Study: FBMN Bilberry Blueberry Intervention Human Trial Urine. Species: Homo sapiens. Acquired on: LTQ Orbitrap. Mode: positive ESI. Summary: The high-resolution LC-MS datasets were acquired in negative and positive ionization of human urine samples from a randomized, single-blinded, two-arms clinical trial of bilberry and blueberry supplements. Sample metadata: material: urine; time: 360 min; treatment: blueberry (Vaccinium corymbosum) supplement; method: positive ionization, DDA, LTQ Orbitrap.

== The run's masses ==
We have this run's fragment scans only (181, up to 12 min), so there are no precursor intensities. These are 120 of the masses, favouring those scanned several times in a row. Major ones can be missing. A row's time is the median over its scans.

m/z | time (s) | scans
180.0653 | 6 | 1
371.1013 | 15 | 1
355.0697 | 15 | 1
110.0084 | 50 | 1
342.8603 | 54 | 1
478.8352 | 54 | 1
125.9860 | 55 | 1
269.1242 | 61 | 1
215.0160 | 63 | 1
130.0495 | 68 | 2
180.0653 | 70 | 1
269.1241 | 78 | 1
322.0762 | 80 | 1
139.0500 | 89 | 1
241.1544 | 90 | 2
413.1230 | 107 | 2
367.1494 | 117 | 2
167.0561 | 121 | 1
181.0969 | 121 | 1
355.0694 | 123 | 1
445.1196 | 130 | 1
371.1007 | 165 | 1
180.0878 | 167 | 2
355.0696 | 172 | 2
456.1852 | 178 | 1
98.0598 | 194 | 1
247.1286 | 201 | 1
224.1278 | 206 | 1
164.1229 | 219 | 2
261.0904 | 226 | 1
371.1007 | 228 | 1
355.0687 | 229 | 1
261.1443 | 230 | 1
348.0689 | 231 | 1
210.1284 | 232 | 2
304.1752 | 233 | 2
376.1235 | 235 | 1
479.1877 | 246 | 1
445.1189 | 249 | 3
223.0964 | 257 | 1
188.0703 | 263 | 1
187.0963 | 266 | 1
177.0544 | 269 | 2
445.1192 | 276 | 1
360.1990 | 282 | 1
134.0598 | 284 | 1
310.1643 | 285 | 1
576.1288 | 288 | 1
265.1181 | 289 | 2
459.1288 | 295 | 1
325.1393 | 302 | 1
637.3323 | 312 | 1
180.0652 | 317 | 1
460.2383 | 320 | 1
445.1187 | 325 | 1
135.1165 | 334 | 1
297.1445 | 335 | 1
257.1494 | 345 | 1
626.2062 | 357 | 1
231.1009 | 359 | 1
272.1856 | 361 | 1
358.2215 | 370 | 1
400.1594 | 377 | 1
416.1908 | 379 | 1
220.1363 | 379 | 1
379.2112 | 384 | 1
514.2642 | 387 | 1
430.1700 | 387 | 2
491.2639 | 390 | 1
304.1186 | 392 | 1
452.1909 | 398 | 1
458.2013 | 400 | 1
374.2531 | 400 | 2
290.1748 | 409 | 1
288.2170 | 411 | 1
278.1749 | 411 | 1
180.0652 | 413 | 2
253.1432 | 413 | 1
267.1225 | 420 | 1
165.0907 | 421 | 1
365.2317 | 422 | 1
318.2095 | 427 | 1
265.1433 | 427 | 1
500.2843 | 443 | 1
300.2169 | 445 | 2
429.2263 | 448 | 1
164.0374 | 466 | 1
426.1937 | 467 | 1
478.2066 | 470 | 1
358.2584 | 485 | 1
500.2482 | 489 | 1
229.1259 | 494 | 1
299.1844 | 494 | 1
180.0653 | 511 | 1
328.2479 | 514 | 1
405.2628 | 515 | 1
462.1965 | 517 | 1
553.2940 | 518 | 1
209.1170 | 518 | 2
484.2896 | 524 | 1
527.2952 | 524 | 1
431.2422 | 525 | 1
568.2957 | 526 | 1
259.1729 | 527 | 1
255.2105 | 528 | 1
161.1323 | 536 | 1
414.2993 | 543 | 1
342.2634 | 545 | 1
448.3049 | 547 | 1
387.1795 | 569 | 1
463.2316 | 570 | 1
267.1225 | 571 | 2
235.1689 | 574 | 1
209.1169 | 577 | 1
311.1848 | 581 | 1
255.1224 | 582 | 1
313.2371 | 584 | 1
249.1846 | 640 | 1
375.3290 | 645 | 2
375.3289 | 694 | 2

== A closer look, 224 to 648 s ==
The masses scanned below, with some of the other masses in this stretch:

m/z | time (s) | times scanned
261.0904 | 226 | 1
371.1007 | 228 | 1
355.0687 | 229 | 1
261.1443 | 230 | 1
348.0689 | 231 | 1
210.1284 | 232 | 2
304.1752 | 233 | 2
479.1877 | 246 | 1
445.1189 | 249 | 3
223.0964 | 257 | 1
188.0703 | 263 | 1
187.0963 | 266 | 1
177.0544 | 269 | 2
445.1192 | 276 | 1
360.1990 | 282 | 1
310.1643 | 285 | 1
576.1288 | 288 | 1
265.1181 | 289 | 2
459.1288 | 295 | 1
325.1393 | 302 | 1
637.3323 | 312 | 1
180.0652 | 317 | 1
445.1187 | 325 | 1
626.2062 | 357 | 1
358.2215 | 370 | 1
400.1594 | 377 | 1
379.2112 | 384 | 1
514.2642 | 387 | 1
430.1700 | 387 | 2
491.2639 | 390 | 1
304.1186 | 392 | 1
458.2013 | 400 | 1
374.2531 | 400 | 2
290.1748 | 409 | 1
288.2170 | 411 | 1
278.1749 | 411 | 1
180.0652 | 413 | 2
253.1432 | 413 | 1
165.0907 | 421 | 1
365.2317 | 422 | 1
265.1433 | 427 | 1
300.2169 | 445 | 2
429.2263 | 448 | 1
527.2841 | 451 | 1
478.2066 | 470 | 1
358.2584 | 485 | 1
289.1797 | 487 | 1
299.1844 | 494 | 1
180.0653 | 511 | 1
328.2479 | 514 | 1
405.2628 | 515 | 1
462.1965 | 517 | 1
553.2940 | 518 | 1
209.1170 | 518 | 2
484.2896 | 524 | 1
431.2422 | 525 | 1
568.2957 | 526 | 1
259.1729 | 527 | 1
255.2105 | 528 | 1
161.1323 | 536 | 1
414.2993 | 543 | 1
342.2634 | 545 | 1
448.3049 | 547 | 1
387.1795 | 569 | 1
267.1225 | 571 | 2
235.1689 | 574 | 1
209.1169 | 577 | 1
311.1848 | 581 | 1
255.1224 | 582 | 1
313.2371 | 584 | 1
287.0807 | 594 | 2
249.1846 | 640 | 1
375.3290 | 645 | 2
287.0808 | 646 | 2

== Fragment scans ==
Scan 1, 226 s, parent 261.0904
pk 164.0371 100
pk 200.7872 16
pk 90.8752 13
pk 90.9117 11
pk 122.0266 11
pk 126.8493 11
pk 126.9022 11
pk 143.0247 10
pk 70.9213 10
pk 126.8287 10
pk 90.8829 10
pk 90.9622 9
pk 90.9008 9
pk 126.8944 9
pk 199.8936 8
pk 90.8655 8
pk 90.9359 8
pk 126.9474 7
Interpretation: No confident match or formula.

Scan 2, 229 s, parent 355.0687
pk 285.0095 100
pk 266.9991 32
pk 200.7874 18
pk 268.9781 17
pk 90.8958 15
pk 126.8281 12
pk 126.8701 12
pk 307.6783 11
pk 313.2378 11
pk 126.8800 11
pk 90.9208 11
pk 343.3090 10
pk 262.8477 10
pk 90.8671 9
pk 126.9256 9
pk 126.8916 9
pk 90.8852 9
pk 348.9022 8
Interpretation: Likely inorganic or metal-containing ion. Confidence 0.65.

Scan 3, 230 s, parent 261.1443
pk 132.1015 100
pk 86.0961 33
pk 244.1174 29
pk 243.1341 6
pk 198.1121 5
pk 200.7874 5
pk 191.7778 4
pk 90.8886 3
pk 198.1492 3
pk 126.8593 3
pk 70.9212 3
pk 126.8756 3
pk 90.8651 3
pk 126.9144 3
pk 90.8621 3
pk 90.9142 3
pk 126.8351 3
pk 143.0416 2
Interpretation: [M+H]+ of C11H20N2O5; a weak lead is gamma-Glutamylleucine, CC(C)CC(NC(=O)CCC(N)C(=O)O)C(=O)O or something close to it. Confidence 0.57. Likely class: Carboxylic acids and derivatives.
Peak assignments: 86.0961 = C5H12N+; 132.1015 = C6H14NO2+; 198.1121 = C10H16NO3+ (loss of CH5NO2); 243.1341 = C11H19N2O4+ (loss of H2O); 244.1174 = C11H18NO5+ (loss of NH3)
Possible structures for C11H20N2O5 [M+H]+ (probability): gamma-Glutamylleucine, CC(C)CC(NC(=O)CCC(N)C(=O)O)C(=O)O: 40%; gamma-Glu-Ile, CCC(C)C(NC(=O)CCC(N)C(=O)O)C(=O)O: 27%; something else: 33%

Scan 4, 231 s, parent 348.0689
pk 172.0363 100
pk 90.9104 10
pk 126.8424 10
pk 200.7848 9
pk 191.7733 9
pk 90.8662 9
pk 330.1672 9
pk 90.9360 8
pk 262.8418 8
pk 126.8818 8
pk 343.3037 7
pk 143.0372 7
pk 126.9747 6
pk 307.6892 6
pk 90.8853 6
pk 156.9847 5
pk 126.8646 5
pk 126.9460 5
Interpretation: Likely inorganic or metal-containing ion. Confidence 0.65.

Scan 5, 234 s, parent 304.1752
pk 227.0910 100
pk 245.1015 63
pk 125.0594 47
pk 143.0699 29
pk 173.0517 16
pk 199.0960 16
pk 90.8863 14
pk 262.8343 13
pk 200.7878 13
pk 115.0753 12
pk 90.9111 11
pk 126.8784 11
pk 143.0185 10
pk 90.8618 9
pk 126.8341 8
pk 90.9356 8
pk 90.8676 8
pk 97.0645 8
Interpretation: Best ion formula, uncertain: C14H26NO6+. A better scan would help confirm this. Confidence 0.79.
Peak assignments: 97.0645 = C6H9O+; 115.0753 = C6H11O2+; 125.0594 = C7H9O2+; 143.0699 = C7H11O3+; 199.0960 = C10H15O4+; 227.0910 = C11H15O5+; 245.1015 = C11H17O6+ (loss of C3H9N)

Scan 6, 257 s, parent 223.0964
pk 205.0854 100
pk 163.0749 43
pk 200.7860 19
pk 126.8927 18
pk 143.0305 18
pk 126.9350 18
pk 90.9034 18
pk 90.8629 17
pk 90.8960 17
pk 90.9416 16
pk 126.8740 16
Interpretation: Ion formula C12H15O4+; adduct and structure open. Much of the strong signal is not assigned to this ion.

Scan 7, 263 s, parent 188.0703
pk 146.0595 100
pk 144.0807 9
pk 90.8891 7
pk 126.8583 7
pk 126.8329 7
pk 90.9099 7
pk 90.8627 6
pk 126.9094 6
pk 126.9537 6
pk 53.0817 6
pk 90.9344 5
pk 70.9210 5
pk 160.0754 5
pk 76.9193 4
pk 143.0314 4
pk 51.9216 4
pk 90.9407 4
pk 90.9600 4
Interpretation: Ion formula C11H10NO2+; adduct and structure open. Confidence 0.99.
Peak assignments: 144.0807 = C10H10N+ (loss of CO2); 146.0595 = C9H8NO+ (loss of C2H2O); 160.0754 = C10H10NO+ (loss of CO)

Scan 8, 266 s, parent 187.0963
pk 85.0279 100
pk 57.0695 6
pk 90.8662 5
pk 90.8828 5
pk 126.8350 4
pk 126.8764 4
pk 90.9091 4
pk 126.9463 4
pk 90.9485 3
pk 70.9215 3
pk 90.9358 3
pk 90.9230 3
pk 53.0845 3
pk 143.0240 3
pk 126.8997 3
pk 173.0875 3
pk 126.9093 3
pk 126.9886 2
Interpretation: C9H15O4+; most likely C9H14O4 as [M+H]+. No structure assigned. Confidence 0.77.
Peak assignments: 57.0695 = C4H9+; 85.0279 = C4H5O2+

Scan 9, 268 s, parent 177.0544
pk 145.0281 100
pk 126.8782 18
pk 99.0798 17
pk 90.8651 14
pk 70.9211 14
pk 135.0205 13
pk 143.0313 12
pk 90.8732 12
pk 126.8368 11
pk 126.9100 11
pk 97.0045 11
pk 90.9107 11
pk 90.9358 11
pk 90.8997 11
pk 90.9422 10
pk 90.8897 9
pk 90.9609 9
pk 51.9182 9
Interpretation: C10H9O3+; most likely C10H8O3 as [M+H]+. No structure assigned. Much of the strong signal is not assigned to this ion.

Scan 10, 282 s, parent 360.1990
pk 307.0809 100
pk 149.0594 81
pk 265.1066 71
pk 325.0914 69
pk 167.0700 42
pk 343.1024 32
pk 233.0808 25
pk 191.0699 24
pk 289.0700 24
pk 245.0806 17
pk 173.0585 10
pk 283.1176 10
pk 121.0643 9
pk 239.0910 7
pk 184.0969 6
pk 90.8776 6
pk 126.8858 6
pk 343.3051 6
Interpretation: Unknown.

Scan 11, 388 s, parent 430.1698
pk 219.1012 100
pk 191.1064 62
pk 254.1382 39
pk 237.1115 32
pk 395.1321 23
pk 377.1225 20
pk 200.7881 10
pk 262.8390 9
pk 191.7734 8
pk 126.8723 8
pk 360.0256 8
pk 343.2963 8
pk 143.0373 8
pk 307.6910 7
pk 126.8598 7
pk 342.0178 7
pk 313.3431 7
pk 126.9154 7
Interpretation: Ion formula C19H28NO10+; adduct and structure open. Confidence 0.98.
Peak assignments: 191.1064 = C12H15O2+; 219.1012 = C13H15O3+; 237.1115 = C13H17O4+; 254.1382 = C13H20NO4+; 377.1225 = C19H21O8+ (loss of 2 H2O + NH3); 395.1321 = C19H23O9+ (loss of H2O + NH3)

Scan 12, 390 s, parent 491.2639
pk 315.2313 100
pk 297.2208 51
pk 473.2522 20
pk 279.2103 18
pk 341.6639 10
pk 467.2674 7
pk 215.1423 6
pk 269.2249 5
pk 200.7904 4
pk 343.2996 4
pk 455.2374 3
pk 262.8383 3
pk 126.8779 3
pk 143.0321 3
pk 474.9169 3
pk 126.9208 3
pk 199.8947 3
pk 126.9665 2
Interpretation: Ion formula C27H39O8+; adduct and structure open. Confidence 0.99.
Peak assignments: 215.1423 = C15H19O+; 269.2249 = C20H29+; 279.2103 = C21H27+; 297.2208 = C21H29O+; 315.2313 = C21H31O2+; 473.2522 = C27H37O7+ (loss of H2O)

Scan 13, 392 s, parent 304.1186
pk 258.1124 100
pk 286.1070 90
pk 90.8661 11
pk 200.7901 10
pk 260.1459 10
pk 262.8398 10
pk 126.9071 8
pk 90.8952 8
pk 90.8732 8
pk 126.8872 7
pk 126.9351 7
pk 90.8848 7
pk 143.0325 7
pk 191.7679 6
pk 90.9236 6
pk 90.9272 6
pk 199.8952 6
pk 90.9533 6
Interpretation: Losses from the precursor: H2O to 286.1070, CH2O2 to 258.1124. Formula candidates: C16H18NO5+ 0.65. If right, neutral C16H17NO5, [M+H]+. Under C16H18NO5+: fragments: 286.1070 C16H16NO4+, 258.1124 C15H16NO3+.

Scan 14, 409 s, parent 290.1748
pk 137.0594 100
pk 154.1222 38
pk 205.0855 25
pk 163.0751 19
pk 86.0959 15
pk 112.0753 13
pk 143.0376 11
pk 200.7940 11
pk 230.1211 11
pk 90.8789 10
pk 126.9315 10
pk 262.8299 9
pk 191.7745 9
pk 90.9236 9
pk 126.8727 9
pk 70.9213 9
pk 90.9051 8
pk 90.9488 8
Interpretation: Ion formula C17H24NO3+; adduct and structure open. Confidence 0.98.
Peak assignments: 86.0959 = C5H12N+; 112.0753 = C6H10NO+; 137.0594 = C8H9O2+; 154.1222 = C9H16NO+; 163.0751 = C10H11O2+; 205.0855 = C12H13O3+ (loss of C5H11N)

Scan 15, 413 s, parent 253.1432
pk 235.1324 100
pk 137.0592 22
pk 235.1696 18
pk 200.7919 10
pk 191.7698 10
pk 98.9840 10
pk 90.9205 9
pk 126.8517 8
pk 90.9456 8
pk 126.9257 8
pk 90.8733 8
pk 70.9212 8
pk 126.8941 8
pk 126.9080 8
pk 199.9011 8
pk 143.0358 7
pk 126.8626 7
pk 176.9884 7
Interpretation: Ion formula C14H21O4+; adduct and structure open. Confidence 0.94.
Peak assignments: 137.0592 = C8H9O2+; 235.1324 = C14H19O3+ (loss of H2O)

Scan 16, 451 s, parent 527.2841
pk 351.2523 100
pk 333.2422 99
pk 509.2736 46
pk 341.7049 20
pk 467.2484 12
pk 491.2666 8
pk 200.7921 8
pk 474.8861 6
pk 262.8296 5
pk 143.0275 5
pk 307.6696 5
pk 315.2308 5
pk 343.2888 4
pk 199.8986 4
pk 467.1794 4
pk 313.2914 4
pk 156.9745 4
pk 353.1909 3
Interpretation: Best ion formula, uncertain: C27H43O10+. A better scan would help confirm this. Confidence 0.86.
Peak assignments: 315.2308 = C21H31O2+; 333.2422 = C21H33O3+; 351.2523 = C21H35O4+; 509.2736 = C27H41O9+ (loss of H2O)

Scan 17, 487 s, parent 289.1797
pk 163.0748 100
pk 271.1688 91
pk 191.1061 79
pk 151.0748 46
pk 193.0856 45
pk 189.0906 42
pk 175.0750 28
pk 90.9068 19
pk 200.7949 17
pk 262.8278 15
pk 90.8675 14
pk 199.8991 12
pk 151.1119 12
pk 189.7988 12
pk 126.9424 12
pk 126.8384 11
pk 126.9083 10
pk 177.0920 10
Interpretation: Ion formula C18H25O3+; adduct and structure open. Confidence 0.99.
Peak assignments: 151.0748 = C9H11O2+; 151.1119 = C10H15O+; 163.0748 = C10H11O2+; 175.0750 = C11H11O2+; 189.0906 = C12H13O2+; 191.1061 = C12H15O2+ (loss of C6H10O); 193.0856 = C11H13O3+ (loss of C7H12); 271.1688 = C18H23O2+ (loss of H2O)

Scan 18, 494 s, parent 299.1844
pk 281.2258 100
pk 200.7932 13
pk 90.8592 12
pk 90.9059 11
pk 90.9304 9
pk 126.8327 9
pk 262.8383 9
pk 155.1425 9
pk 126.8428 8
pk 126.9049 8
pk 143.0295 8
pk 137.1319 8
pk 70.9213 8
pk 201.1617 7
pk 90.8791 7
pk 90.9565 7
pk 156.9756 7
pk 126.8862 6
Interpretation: Unknown.

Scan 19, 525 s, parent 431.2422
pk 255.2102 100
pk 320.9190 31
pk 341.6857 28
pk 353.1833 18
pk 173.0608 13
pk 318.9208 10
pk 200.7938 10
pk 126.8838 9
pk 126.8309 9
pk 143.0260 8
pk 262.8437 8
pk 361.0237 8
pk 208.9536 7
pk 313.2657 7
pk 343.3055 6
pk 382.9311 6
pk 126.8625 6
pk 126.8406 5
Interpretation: Best ion formula, uncertain: C25H35O6+.

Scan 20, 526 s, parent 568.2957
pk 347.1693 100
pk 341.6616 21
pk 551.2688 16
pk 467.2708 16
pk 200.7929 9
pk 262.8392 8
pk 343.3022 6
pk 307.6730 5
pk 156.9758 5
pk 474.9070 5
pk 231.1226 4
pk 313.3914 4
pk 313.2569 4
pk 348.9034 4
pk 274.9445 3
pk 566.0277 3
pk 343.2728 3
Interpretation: Losses from the precursor: NH3 to 551.2688. Formula candidates: C25H46NO13+ 0.77. If right, neutral C25H42O13, [M+NH4]+. Under C25H46NO13+: fragment formulas: 551.2688 C25H43O13+, 347.1693 C16H27O8+, 231.1226 C11H19O5+.

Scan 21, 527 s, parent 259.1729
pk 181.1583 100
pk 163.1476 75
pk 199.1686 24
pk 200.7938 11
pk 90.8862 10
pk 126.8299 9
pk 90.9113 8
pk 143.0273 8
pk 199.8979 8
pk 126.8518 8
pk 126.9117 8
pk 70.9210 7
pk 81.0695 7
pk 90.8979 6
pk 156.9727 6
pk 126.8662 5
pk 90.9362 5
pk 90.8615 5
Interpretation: No annotation.

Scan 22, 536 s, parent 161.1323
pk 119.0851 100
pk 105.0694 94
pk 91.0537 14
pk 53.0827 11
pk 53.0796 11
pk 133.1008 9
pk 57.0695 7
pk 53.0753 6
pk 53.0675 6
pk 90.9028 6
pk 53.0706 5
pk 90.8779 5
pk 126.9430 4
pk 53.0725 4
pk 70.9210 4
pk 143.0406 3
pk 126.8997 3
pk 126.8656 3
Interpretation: Best ion formula, uncertain: C12H17+. A better scan would help confirm this. Confidence 0.85.
Peak assignments: 57.0695 = C4H9+; 91.0537 = C7H7+ (loss of C5H10); 105.0694 = C8H9+ (loss of C4H8); 119.0851 = C9H11+ (loss of C3H6); 133.1008 = C10H13+ (loss of C2H4)

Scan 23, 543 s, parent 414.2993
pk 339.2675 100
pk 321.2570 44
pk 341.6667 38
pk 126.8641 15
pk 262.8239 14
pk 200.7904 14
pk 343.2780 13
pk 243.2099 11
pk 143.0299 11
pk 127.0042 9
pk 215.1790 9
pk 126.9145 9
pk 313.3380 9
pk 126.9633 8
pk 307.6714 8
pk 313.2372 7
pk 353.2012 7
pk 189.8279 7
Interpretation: Best ion formula, uncertain: C26H40NO3+. Confidence 0.89. Likely class: Steroids and steroid derivatives.
Peak assignments: 215.1790 = C16H23+; 243.2099 = C18H27+; 321.2570 = C24H33+ (loss of C2H7NO3); 339.2675 = C24H35O+ (loss of C2H5NO2)

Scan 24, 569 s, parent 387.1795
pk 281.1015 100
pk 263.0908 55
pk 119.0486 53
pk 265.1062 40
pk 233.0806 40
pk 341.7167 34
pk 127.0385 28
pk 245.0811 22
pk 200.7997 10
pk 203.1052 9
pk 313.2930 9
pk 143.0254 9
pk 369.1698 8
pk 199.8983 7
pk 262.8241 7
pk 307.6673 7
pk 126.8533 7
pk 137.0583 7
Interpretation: C22H27O6+; most likely C22H26O6 as [M+H]+. No structure assigned. Confidence 0.72.
Peak assignments: 119.0486 = C8H7O+; 127.0385 = C6H7O3+; 203.1052 = C13H15O2+; 233.0806 = C13H13O4+; 245.0811 = C14H13O4+; 263.0908 = C14H15O5+; 265.1062 = C14H17O5+; 281.1015 = C14H17O6+; 369.1698 = C22H25O5+ (loss of H2O)
Possible structures for C22H26O6 [M+H]+ (probability): Cc1ccc(C2OC3COC(c4ccc(C)cc4)OC3C(C(O)CO)O2)cc1: 10%; Cc1ccc(COC2OC3COC(c4ccc(C)cc4)OC3C(O)C2O)cc1: 5%; something else: 85%

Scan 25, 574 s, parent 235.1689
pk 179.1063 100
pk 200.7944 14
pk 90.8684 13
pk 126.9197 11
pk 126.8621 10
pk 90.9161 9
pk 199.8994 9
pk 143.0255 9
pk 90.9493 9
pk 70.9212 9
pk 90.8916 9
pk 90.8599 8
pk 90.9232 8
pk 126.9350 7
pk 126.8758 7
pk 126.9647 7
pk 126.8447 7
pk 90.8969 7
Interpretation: Best ion formula, uncertain: C15H23O2+. Confidence 0.88.
Peak assignments: 179.1063 = C11H15O2+ (loss of C4H8)

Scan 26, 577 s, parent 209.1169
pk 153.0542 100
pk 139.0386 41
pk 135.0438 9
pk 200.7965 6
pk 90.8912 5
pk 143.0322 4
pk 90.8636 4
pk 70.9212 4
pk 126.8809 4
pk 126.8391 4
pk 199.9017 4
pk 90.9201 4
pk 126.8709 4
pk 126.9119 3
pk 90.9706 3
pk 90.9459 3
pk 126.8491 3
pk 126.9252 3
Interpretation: Ion formula C12H17O3+; adduct and structure open. A better scan would help confirm this. Confidence 0.98.
Peak assignments: 135.0438 = C8H7O2+ (loss of C4H10O); 139.0386 = C7H7O3+ (loss of C5H10); 153.0542 = C8H9O3+ (loss of C4H8)
Possible structures for C12H16O3 [M+H]+ (probability): Primin, CCCCCC1=CC(=O)C=C(OC)C1=O: 10%; something else: 90%

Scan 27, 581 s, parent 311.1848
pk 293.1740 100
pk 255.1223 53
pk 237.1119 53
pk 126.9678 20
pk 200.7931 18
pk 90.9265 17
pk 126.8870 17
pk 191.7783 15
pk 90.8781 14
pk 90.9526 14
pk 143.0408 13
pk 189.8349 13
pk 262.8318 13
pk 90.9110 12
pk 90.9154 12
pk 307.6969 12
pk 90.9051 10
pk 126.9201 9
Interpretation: C17H27O5+; most likely C17H26O5 as [M+H]+. No structure assigned. Confidence 0.74.
Peak assignments: 237.1119 = C13H17O4+ (loss of C4H10O); 255.1223 = C13H19O5+ (loss of C4H8); 293.1740 = C17H25O4+ (loss of H2O)

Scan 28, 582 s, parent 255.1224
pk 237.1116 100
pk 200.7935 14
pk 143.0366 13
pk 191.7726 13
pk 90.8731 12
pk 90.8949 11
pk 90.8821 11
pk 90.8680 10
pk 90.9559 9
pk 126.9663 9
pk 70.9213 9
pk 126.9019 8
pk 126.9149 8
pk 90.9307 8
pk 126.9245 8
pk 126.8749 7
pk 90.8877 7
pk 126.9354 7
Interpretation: Best ion formula, uncertain: C13H19O5+. Confidence 0.57.
Peak assignments: 237.1116 = C13H17O4+ (loss of H2O)

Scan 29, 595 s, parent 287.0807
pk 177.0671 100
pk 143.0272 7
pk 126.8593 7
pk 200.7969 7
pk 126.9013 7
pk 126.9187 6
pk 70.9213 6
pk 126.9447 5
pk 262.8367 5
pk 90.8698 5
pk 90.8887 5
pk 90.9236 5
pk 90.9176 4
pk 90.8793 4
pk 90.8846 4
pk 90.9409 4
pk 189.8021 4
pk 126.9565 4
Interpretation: Best ion formula, uncertain: C9H21O6P2+. Confidence 0.58.
Peak assignments: 177.0671 = C7H14O3P+
Possible structures for C9H20O6P2 [M+H]+ (probability): CCC1(COP(C)(=O)OC)COP(C)(=O)OC1: 40%; something else: 60%

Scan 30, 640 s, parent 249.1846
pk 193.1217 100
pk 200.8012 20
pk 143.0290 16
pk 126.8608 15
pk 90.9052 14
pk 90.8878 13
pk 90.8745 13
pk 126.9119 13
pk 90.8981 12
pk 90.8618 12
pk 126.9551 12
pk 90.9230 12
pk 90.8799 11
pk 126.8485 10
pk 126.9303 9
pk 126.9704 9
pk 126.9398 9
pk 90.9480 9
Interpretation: Best ion formula, uncertain: C16H25O2+. Much of the strong signal is not assigned to this ion.

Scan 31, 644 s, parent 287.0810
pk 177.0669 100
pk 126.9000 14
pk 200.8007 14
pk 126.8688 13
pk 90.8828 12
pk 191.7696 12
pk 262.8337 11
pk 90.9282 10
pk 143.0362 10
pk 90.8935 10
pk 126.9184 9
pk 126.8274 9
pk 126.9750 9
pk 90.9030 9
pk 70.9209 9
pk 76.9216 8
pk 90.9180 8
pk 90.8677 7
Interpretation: Best ion formula, uncertain: C9H21O6P2+. A better scan would help confirm this. Confidence 0.65.
Peak assignments: 177.0669 = C7H14O3P+
Possible structures for C9H20O6P2 [M+H]+ (probability): CCC1(COP(C)(=O)OC)COP(C)(=O)OC1: 25%; something else: 75%

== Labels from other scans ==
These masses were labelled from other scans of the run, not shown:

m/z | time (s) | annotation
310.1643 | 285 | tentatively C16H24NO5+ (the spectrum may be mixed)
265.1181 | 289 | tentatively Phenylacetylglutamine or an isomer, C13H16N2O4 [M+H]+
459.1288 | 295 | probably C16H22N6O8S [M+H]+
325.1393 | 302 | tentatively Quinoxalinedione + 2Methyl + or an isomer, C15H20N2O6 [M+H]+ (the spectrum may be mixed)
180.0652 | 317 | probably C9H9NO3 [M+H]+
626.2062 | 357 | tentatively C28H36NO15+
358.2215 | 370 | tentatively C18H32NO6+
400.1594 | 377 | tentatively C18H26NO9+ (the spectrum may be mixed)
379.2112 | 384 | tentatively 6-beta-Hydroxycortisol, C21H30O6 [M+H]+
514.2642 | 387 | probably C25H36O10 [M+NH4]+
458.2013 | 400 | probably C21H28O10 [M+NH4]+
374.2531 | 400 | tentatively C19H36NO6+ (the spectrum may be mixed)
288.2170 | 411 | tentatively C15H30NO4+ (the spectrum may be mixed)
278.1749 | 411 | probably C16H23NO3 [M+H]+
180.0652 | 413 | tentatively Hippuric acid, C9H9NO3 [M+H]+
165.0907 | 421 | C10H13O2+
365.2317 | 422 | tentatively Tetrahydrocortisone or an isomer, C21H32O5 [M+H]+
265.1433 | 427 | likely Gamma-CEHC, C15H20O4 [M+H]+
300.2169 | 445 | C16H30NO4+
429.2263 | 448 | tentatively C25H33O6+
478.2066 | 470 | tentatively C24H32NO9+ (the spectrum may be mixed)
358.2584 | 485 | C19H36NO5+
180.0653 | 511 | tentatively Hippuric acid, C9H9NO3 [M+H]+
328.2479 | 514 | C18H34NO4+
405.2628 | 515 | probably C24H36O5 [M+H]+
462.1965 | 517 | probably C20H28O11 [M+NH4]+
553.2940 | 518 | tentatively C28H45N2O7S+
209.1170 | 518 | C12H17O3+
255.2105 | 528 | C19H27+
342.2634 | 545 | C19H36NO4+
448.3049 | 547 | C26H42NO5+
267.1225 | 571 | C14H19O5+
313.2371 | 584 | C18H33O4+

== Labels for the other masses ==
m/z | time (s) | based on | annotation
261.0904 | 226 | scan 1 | unassigned
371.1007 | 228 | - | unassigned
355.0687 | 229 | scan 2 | probably an inorganic or metal-containing ion
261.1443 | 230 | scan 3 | tentatively gamma-Glutamylleucine or an isomer, C11H20N2O5 [M+H]+
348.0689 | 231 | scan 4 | probably an inorganic or metal-containing ion
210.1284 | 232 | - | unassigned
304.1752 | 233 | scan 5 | tentatively C14H26NO6+
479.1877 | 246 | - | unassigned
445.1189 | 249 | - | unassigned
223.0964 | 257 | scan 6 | probably C12H15O4+ (the spectrum may be mixed)
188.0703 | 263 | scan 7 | C11H10NO2+
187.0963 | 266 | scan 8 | probably C9H14O4 [M+H]+
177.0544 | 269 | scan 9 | probably C10H8O3 [M+H]+ (the spectrum may be mixed)
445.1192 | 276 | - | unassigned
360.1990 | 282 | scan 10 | unassigned
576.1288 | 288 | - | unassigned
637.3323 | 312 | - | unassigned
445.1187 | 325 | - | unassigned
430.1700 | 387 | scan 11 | C19H28NO10+
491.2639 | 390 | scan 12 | C27H39O8+
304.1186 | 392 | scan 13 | unassigned
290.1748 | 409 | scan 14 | C17H24NO3+
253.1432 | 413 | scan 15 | C14H21O4+
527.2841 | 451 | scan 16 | tentatively C27H43O10+
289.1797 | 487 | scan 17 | C18H25O3+
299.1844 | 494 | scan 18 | unassigned
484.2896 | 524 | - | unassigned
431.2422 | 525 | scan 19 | tentatively C25H35O6+
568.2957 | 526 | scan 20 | unassigned
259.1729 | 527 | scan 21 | unassigned
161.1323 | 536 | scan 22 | tentatively C12H17+
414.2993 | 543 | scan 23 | tentatively C26H40NO3+
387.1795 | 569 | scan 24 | probably C22H26O6 [M+H]+
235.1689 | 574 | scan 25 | tentatively C15H23O2+
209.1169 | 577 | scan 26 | probably C12H17O3+
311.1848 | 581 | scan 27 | probably C17H26O5 [M+H]+
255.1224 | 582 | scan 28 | tentatively C13H19O5+
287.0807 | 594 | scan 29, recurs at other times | tentatively C9H21O6P2+ (perhaps background, or a peak's tail)
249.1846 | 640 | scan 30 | tentatively C16H25O2+ (the spectrum may be mixed)
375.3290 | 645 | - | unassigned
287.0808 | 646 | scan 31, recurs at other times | tentatively C9H21O6P2+ (perhaps background, or a peak's tail)